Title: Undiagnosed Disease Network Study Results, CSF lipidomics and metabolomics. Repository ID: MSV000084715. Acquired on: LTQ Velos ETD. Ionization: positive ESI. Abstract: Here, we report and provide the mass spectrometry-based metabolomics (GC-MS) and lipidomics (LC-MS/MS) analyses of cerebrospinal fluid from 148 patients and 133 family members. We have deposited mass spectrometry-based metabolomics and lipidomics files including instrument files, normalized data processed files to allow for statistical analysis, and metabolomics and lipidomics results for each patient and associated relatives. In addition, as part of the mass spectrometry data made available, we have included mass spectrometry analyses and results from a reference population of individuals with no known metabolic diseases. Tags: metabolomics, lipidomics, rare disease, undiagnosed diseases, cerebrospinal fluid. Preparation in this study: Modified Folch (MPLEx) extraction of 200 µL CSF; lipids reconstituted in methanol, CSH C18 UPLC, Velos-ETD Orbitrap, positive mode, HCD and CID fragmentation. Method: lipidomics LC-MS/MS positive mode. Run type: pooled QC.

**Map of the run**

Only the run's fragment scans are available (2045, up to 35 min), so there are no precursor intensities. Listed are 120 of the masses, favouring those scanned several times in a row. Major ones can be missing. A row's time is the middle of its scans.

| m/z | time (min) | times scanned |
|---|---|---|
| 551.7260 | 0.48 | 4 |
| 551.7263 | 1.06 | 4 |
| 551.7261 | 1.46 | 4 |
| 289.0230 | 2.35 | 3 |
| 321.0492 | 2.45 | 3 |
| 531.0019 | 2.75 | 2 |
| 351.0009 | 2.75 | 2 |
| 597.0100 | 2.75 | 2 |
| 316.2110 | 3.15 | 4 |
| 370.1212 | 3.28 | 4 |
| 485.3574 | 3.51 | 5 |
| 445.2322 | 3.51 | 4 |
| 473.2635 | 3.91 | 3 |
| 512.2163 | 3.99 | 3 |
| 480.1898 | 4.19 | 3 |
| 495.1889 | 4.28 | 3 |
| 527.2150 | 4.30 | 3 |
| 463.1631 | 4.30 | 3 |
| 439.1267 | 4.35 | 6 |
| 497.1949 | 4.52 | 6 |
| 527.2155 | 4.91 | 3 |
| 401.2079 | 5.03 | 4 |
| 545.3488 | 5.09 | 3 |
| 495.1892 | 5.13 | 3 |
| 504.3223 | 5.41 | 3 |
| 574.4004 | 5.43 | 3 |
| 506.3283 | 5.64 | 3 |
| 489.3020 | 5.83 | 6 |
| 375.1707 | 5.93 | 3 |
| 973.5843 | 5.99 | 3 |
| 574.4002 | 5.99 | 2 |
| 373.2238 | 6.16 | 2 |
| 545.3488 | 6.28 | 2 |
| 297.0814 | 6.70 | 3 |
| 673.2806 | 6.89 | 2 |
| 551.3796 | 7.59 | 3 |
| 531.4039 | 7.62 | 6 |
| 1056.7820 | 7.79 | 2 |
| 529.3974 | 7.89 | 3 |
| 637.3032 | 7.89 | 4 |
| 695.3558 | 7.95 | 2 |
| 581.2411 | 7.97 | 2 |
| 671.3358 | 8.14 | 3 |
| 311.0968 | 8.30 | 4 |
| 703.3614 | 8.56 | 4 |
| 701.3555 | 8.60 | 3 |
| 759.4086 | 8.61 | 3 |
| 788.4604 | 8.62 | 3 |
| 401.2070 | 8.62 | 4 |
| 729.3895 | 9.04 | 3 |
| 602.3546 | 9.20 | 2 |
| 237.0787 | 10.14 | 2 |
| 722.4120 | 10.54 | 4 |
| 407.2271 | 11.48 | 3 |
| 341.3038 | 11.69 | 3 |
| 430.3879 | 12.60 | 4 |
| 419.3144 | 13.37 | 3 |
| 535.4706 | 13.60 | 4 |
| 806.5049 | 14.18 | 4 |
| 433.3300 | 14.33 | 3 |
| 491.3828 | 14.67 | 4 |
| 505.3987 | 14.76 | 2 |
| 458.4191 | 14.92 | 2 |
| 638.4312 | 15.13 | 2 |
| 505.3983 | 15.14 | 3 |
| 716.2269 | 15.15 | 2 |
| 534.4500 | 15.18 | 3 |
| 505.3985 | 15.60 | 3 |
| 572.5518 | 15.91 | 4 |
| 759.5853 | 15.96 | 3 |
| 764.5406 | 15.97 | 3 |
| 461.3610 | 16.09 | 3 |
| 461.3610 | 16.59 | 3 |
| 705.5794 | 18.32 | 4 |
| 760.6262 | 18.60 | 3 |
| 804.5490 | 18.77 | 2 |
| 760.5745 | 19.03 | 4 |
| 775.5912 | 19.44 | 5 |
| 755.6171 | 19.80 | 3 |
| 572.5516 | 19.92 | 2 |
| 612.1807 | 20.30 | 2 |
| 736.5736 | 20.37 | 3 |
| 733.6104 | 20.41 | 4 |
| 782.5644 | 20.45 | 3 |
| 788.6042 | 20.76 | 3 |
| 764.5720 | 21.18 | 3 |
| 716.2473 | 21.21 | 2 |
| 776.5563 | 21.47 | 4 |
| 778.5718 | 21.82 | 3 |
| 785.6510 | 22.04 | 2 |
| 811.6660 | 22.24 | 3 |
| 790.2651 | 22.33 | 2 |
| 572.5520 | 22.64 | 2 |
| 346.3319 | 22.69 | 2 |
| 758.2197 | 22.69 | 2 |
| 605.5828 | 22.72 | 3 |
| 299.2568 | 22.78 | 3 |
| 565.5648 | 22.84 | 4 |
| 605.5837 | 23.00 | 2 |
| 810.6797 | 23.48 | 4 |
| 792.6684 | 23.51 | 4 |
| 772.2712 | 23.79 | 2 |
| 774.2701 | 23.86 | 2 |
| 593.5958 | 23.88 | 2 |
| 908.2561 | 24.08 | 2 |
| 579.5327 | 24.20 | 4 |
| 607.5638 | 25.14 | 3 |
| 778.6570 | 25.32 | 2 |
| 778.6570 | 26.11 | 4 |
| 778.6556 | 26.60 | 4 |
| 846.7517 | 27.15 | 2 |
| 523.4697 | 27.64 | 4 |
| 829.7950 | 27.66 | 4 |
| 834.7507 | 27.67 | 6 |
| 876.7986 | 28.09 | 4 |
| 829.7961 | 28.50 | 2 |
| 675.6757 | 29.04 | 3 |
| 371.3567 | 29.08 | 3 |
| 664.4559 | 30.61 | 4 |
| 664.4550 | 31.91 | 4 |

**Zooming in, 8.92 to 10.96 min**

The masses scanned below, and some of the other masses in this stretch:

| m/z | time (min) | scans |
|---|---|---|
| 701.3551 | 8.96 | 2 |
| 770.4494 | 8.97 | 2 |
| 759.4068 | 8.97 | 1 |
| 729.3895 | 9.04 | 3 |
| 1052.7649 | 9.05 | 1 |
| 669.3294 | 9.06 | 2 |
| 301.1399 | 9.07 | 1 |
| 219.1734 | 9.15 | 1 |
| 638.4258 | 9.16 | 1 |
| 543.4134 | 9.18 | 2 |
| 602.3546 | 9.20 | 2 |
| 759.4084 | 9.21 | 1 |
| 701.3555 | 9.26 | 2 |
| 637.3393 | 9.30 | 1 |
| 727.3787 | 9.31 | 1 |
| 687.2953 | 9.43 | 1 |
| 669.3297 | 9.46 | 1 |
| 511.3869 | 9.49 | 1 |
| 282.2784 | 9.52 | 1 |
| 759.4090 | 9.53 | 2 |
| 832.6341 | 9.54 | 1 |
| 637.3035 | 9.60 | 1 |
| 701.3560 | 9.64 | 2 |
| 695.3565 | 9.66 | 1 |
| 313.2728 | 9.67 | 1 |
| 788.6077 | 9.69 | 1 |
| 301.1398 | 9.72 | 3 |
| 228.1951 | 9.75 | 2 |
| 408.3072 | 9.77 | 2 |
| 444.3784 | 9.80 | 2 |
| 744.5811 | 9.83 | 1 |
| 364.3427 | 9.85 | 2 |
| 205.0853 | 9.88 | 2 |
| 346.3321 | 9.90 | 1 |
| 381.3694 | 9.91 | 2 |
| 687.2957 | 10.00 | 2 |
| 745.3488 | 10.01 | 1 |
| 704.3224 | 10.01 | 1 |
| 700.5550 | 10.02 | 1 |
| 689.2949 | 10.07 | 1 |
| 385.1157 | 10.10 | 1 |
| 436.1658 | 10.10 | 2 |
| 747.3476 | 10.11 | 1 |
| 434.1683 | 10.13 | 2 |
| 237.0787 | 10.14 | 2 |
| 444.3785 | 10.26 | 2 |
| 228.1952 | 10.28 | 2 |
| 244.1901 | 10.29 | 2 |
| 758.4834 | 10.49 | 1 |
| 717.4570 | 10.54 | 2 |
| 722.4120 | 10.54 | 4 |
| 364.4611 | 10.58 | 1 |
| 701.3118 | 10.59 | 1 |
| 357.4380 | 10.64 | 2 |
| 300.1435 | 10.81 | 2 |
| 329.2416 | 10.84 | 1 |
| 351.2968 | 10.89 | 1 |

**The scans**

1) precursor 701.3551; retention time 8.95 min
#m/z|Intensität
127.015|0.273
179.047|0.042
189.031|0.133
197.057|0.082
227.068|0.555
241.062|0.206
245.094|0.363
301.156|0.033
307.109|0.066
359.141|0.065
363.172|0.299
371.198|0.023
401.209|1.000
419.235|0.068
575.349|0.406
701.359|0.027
Ion formula probably C35H59O10P2+. Estimated probability 0.56.
Peaks: m/z 701.359 precursor; m/z 575.349 C33H52O6P+; m/z 419.235 C24H36O4P+; m/z 401.209 C20H34O6P+; m/z 363.172 C20H28O4P+; m/z 359.141 C20H24O4P+; m/z 307.109 C16H20O4P+; m/z 245.094 C11H18O4P+; m/z 241.062 C11H14O4P+; m/z 227.068 C7H16O6P+; m/z 197.057 C6H14O5P+; m/z 189.031 C7H10O4P+; m/z 179.047 C6H12O4P+; m/z 127.015 C2H8O4P+

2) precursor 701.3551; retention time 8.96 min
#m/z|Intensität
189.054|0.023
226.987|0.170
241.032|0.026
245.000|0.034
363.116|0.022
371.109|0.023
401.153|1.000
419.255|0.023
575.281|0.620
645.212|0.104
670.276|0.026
Ion formula probably C35H59O10P2+. A better scan would help confirm this. Some main peaks are unassigned, so the spectrum may be mixed.

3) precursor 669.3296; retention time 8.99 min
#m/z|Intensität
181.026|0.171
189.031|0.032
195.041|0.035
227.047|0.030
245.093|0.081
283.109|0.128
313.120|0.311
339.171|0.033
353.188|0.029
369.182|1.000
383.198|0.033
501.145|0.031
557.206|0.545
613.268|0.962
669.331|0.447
Neutral losses: C4H8 to 613.268. Formula candidates: C34H55O9P2+ 0.26.

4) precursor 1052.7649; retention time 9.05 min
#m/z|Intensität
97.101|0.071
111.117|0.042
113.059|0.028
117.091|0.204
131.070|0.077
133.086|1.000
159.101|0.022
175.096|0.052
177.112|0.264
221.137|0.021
C52H110NO19+; most likely C52H106O19 as [M+NH4]+. No structure assigned. Estimated probability 0.80.
Peaks: m/z 177.112 C8H17O4+; m/z 175.096 C8H15O4+; m/z 133.086 C6H13O3+; m/z 131.070 C6H11O3+; m/z 117.091 C6H13O2+; m/z 111.117 C8H15+; m/z 97.101 C7H13+
Candidates for C52H106O19 [M+NH4]+, with the chance of each: CCCCCCCCCCCCCCCCOCCOCCOCCOCCOCCOCCOCCOCCOCCOCCOCCOCCOCCOCCOCCOCCOCCOCCO: 45%; other: 55%

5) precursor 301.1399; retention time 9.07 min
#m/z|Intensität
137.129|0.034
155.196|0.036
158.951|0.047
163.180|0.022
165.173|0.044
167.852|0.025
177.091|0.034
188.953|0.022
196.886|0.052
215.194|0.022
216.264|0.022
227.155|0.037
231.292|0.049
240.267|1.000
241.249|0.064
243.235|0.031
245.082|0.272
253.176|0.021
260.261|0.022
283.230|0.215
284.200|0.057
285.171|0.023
The ion is C16H22NaO4+. This ion alone may not settle the call.

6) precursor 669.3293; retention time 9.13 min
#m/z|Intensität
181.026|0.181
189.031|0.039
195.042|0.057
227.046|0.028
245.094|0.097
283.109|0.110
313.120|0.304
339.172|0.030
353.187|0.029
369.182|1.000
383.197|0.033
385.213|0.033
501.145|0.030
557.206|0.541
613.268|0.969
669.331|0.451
Neutral losses: C4H8 to 613.268. Formula candidates: C34H55O9P2+ 0.17.

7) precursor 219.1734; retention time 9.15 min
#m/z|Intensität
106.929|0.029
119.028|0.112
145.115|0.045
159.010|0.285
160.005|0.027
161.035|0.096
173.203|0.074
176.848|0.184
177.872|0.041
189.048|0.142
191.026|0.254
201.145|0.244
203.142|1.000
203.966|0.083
Ion formula probably C15H23O+. A better scan would help confirm this. Some main peaks are unassigned, so the spectrum may be mixed.

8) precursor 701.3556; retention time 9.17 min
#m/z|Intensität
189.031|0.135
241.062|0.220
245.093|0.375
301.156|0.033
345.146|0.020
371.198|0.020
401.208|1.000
Ion formula probably C35H59O10P2+. Estimated probability 0.75.
Peaks: m/z 401.208 C20H34O6P+; m/z 245.093 C11H18O4P+; m/z 241.062 C11H14O4P+; m/z 189.031 C7H10O4P+

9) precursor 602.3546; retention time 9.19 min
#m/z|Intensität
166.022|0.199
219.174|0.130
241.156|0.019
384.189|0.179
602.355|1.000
[M+Na]+ of C34H49N3O5, probably Cn1c(=O)n(Cc2cc(C(C)(C)C)c(O)c(C(C)(C)C)c2)c(=O)n(Cc2cc(C(C)(C)C)c(O)c(C(C)(C)C)c2)c1=O. Estimated probability 0.77.
Peaks: m/z 602.355 precursor; m/z 384.189 C19H27N3NaO4+; m/z 241.156 C15H22NaO+; m/z 219.174 C15H23O+ (*Cc1cc(C(C)(C)C)c(O)c(C(C)(C)C)c1); m/z 166.022 C4H5N3NaO3+
Candidates for C34H49N3O5 [M+Na]+, with the chance of each: Cn1c(=O)n(Cc2cc(C(C)(C)C)c(O)c(C(C)(C)C)c2)c(=O)n(Cc2cc(C(C)(C)C)c(O)c(C(C)(C)C)c2)c1=O: 77%; other: 23%

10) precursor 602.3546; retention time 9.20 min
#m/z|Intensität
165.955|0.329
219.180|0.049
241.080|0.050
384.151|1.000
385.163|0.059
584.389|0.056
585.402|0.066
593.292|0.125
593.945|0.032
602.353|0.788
The ion is C34H49N3NaO5+. A better scan would help confirm this.

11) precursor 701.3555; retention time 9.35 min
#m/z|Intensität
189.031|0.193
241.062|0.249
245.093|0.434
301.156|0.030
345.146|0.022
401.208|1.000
Ion formula probably C35H59O10P2+. Estimated probability 0.75.
Peaks: m/z 401.208 C20H34O6P+; m/z 245.093 C11H18O4P+; m/z 241.062 C11H14O4P+; m/z 189.031 C7H10O4P+

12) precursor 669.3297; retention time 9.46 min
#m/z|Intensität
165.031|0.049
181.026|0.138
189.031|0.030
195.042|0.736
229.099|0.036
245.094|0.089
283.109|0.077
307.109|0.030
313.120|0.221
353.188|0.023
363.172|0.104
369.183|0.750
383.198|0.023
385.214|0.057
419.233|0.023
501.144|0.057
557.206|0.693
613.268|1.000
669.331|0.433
Neutral losses: C4H8 to 613.268. Formula candidates: C34H55O9P2+ 0.14.

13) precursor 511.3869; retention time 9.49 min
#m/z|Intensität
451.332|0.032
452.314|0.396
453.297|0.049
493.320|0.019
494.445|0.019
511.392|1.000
Neutral losses: C3H9N to 452.314. Formula candidates: C32H51N2O3+ 0.15.

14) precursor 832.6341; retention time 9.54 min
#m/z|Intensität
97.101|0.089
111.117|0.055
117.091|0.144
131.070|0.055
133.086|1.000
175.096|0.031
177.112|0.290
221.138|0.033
Tentatively CCCCCCCCCCCCCCCCOCCOCCOCCOCCOCCOCCOCCOCCOCCOCCOCCOCCOCCO or a related isomer (C42H86O14, [M+NH4]+). Estimated probability 0.56.
Peaks: m/z 177.112 C8H17O4+; m/z 133.086 C6H13O3+; m/z 131.070 C6H11O3+; m/z 117.091 C6H13O2+; m/z 111.117 C8H15+; m/z 97.101 C7H13+

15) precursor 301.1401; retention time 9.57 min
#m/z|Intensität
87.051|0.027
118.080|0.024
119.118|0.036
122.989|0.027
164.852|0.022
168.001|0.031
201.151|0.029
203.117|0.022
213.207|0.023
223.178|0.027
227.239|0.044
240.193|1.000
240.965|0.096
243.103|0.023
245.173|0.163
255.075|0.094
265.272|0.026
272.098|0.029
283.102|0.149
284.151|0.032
The ion is C16H22NaO4+. This ion alone may not settle the call.

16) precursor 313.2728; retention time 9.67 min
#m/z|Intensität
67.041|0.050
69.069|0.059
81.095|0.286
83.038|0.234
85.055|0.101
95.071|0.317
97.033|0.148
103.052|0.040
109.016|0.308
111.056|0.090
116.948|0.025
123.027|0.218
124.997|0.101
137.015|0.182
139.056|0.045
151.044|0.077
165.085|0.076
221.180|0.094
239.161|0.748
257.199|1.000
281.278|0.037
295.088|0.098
Ion formula probably C19H37O3+. A better scan would help confirm this. Some main peaks are unassigned, so the spectrum may be mixed.

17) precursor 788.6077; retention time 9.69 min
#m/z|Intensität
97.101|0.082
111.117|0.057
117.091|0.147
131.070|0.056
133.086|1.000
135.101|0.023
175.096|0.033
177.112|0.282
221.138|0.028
Tentatively CCCCCCCCCCCCCCCCOCCOCCOCCOCCOCCOCCOCCOCCOCCOCCOCCOCCO or a related isomer (C40H82O13, [M+NH4]+). Estimated probability 0.58. Class: Organooxygen compounds.
Peaks: m/z 177.112 C8H17O4+; m/z 133.086 C6H13O3+; m/z 131.070 C6H11O3+; m/z 117.091 C6H13O2+; m/z 111.117 C8H15+; m/z 97.101 C7H13+

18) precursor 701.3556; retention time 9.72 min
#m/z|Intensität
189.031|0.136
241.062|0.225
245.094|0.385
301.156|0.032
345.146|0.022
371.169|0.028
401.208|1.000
Ion formula probably C35H59O10P2+. Estimated probability 0.75.
Peaks: m/z 401.208 C20H34O6P+; m/z 245.094 C11H18O4P+; m/z 241.062 C11H14O4P+; m/z 189.031 C7H10O4P+

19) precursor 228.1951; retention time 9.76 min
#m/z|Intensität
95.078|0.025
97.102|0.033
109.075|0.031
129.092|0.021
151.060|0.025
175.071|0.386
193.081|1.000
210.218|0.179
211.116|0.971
The ion is C13H26NO2+. A better scan would help confirm this. Some main peaks are unassigned, so the spectrum may be mixed.

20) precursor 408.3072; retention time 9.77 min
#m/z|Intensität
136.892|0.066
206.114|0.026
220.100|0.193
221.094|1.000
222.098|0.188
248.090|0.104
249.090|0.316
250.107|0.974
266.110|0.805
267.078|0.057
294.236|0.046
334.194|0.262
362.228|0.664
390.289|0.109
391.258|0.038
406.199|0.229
Ion formula probably C22H43NNaO4+. This ion alone may not settle the call. Some main peaks are unassigned, so the spectrum may be mixed.

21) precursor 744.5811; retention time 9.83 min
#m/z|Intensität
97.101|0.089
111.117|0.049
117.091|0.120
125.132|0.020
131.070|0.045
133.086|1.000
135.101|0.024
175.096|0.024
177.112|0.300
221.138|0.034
Tentatively CCCCCCCCCCCCCCCCOCCOCCOCCOCCOCCOCCOCCOCCOCCOCCOCCO or a related isomer (C38H78O12, [M+NH4]+). Estimated probability 0.62. Class: Organooxygen compounds.
Peaks: m/z 177.112 C8H17O4+; m/z 133.086 C6H13O3+; m/z 131.070 C6H11O3+; m/z 117.091 C6H13O2+; m/z 111.117 C8H15+; m/z 97.101 C7H13+

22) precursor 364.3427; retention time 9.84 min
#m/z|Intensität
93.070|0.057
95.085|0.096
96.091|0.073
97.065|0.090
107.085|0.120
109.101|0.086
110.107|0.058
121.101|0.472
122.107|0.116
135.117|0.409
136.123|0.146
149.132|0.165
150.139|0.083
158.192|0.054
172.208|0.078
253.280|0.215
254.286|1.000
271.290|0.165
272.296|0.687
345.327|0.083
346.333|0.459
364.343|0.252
Neutral losses: H2O to 346.333. Small ions: 149.132 C11H17+, 135.117 C10H15+, 121.101 C9H13+, 109.101 C8H13+, 107.085 C8H11+, 97.065 C6H9O+, 95.085 C7H11+, 93.070 C7H9+.

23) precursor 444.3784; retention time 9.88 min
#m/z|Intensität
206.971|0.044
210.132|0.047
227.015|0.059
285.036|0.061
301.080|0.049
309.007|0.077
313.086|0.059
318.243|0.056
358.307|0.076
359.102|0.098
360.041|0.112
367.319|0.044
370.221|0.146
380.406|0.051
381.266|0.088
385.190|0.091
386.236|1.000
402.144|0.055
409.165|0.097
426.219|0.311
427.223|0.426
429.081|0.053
Ion formula probably C24H50N3O4+. A better scan would help confirm this. Some main peaks are unassigned, so the spectrum may be mixed.

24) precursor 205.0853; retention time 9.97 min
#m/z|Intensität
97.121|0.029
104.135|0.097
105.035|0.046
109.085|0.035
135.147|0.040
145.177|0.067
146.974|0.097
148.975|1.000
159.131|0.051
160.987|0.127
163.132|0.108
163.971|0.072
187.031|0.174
Ion formula probably C12H13O3+. A better scan would help confirm this. Some main peaks are unassigned, so the spectrum may be mixed.

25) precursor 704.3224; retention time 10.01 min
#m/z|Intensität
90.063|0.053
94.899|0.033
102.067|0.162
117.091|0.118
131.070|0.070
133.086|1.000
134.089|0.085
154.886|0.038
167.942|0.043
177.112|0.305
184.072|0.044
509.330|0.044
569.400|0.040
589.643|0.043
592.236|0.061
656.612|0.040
Small ions: 133.086 C6H13O3+, 131.070 C6H11O3+, 117.091 C6H13O2+. Formula candidates: C34H51NNaO13+ 0.27.

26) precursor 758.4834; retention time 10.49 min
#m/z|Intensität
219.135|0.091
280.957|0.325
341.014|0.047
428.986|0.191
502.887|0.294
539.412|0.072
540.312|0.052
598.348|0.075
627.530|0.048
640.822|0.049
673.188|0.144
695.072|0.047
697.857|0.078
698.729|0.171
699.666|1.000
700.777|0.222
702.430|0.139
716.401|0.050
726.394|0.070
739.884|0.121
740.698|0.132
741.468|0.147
Ion formula probably C44H64N5O6+. This ion alone may not settle the call. Some main peaks are unassigned, so the spectrum may be mixed.

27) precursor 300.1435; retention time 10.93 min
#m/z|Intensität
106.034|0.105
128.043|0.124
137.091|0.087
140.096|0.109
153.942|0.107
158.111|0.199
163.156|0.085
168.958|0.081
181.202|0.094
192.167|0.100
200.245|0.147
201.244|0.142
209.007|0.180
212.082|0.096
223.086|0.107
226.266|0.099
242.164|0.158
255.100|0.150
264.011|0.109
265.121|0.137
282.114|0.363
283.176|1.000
Not annotated.

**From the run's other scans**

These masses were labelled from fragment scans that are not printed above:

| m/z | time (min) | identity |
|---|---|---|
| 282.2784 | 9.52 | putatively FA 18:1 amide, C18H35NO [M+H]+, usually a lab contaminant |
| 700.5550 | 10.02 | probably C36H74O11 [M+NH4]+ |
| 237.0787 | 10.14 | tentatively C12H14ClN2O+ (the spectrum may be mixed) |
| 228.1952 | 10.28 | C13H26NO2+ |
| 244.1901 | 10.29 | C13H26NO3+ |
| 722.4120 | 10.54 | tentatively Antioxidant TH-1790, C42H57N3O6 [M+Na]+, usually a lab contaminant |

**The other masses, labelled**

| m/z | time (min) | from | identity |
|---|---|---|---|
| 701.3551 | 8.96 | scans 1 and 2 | tentatively C35H59O10P2+ |
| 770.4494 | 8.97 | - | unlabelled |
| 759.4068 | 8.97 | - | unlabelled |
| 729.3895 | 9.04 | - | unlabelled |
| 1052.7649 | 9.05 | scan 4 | probably C52H106O19 [M+NH4]+ |
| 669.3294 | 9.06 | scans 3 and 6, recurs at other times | unlabelled (perhaps background, or a peak's tail) |
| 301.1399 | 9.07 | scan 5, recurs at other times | probably C16H22NaO4+ (perhaps background, or a peak's tail) |
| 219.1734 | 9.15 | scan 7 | tentatively C15H23O+ (the spectrum may be mixed) |
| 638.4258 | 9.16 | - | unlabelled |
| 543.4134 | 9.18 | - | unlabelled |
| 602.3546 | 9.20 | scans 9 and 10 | likely Cn1c(=O)n(Cc2cc(C(C)(C)C)c(O)c(C(C)(C)C)c2)c(=O)n(Cc2cc(C(C)(C)C)c(O)c(C(C)(C)C)c2)c1=O, C34H49N3O5 [M+Na]+, usually a lab contaminant |
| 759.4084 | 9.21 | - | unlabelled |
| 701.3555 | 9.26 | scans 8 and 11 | tentatively C35H59O10P2+ |
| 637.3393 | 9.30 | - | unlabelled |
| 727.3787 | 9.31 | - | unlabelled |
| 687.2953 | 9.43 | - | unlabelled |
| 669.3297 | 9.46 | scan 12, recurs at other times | unlabelled (perhaps background, or a peak's tail) |
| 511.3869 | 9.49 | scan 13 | unlabelled |
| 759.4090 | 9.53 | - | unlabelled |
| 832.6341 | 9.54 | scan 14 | tentatively CCCCCCCCCCCCCCCCOCCOCCOCCOCCOCCOCCOCCOCCOCCOCCOCCOCCOCCO or an isomer, C42H86O14 [M+NH4]+, usually a lab contaminant |
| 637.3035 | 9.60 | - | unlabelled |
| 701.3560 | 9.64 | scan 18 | tentatively C35H59O10P2+ |
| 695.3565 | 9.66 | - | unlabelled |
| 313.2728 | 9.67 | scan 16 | tentatively C19H37O3+ (the spectrum may be mixed) |
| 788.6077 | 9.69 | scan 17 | tentatively CCCCCCCCCCCCCCCCOCCOCCOCCOCCOCCOCCOCCOCCOCCOCCOCCOCCO or an isomer, C40H82O13 [M+NH4]+, usually a lab contaminant |
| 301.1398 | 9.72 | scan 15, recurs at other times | probably C16H22NaO4+ (perhaps background, or a peak's tail) |
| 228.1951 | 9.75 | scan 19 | probably C13H26NO2+ (the spectrum may be mixed) |
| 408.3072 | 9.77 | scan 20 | tentatively C22H43NNaO4+ (the spectrum may be mixed) |
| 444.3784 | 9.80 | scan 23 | tentatively C24H50N3O4+ (the spectrum may be mixed) |
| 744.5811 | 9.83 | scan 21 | tentatively CCCCCCCCCCCCCCCCOCCOCCOCCOCCOCCOCCOCCOCCOCCOCCOCCO or an isomer, C38H78O12 [M+NH4]+, usually a lab contaminant |
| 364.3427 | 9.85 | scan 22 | unlabelled |
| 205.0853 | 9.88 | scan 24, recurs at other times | tentatively C12H13O3+ (the spectrum may be mixed) (perhaps background, or a peak's tail) |
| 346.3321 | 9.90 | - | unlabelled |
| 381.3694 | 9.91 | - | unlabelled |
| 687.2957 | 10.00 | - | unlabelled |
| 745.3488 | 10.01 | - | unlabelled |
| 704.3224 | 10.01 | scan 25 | unlabelled |
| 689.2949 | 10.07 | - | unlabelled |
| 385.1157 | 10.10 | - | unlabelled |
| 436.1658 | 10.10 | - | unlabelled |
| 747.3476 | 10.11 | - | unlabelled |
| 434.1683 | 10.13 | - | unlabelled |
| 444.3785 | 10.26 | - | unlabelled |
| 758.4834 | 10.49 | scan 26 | tentatively C44H64N5O6+ (the spectrum may be mixed) |
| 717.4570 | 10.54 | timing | probably [M+NH4]+ of the molecule that gives 722.4120 (tentatively Antioxidant TH-1790), usually a lab contaminant |
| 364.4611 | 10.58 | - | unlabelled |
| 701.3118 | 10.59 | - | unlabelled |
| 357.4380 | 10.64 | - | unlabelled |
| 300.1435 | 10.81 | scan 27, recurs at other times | unlabelled (perhaps background, or a peak's tail) |
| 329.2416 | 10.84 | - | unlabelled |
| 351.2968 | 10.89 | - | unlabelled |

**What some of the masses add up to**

- At 10.54 min, 2 masses probably come from one molecule, tentatively Antioxidant TH-1790 (C42H57N3O6), usually a lab contaminant: 722.4120 [M+Na]+ and 717.4570 [M+NH4]+.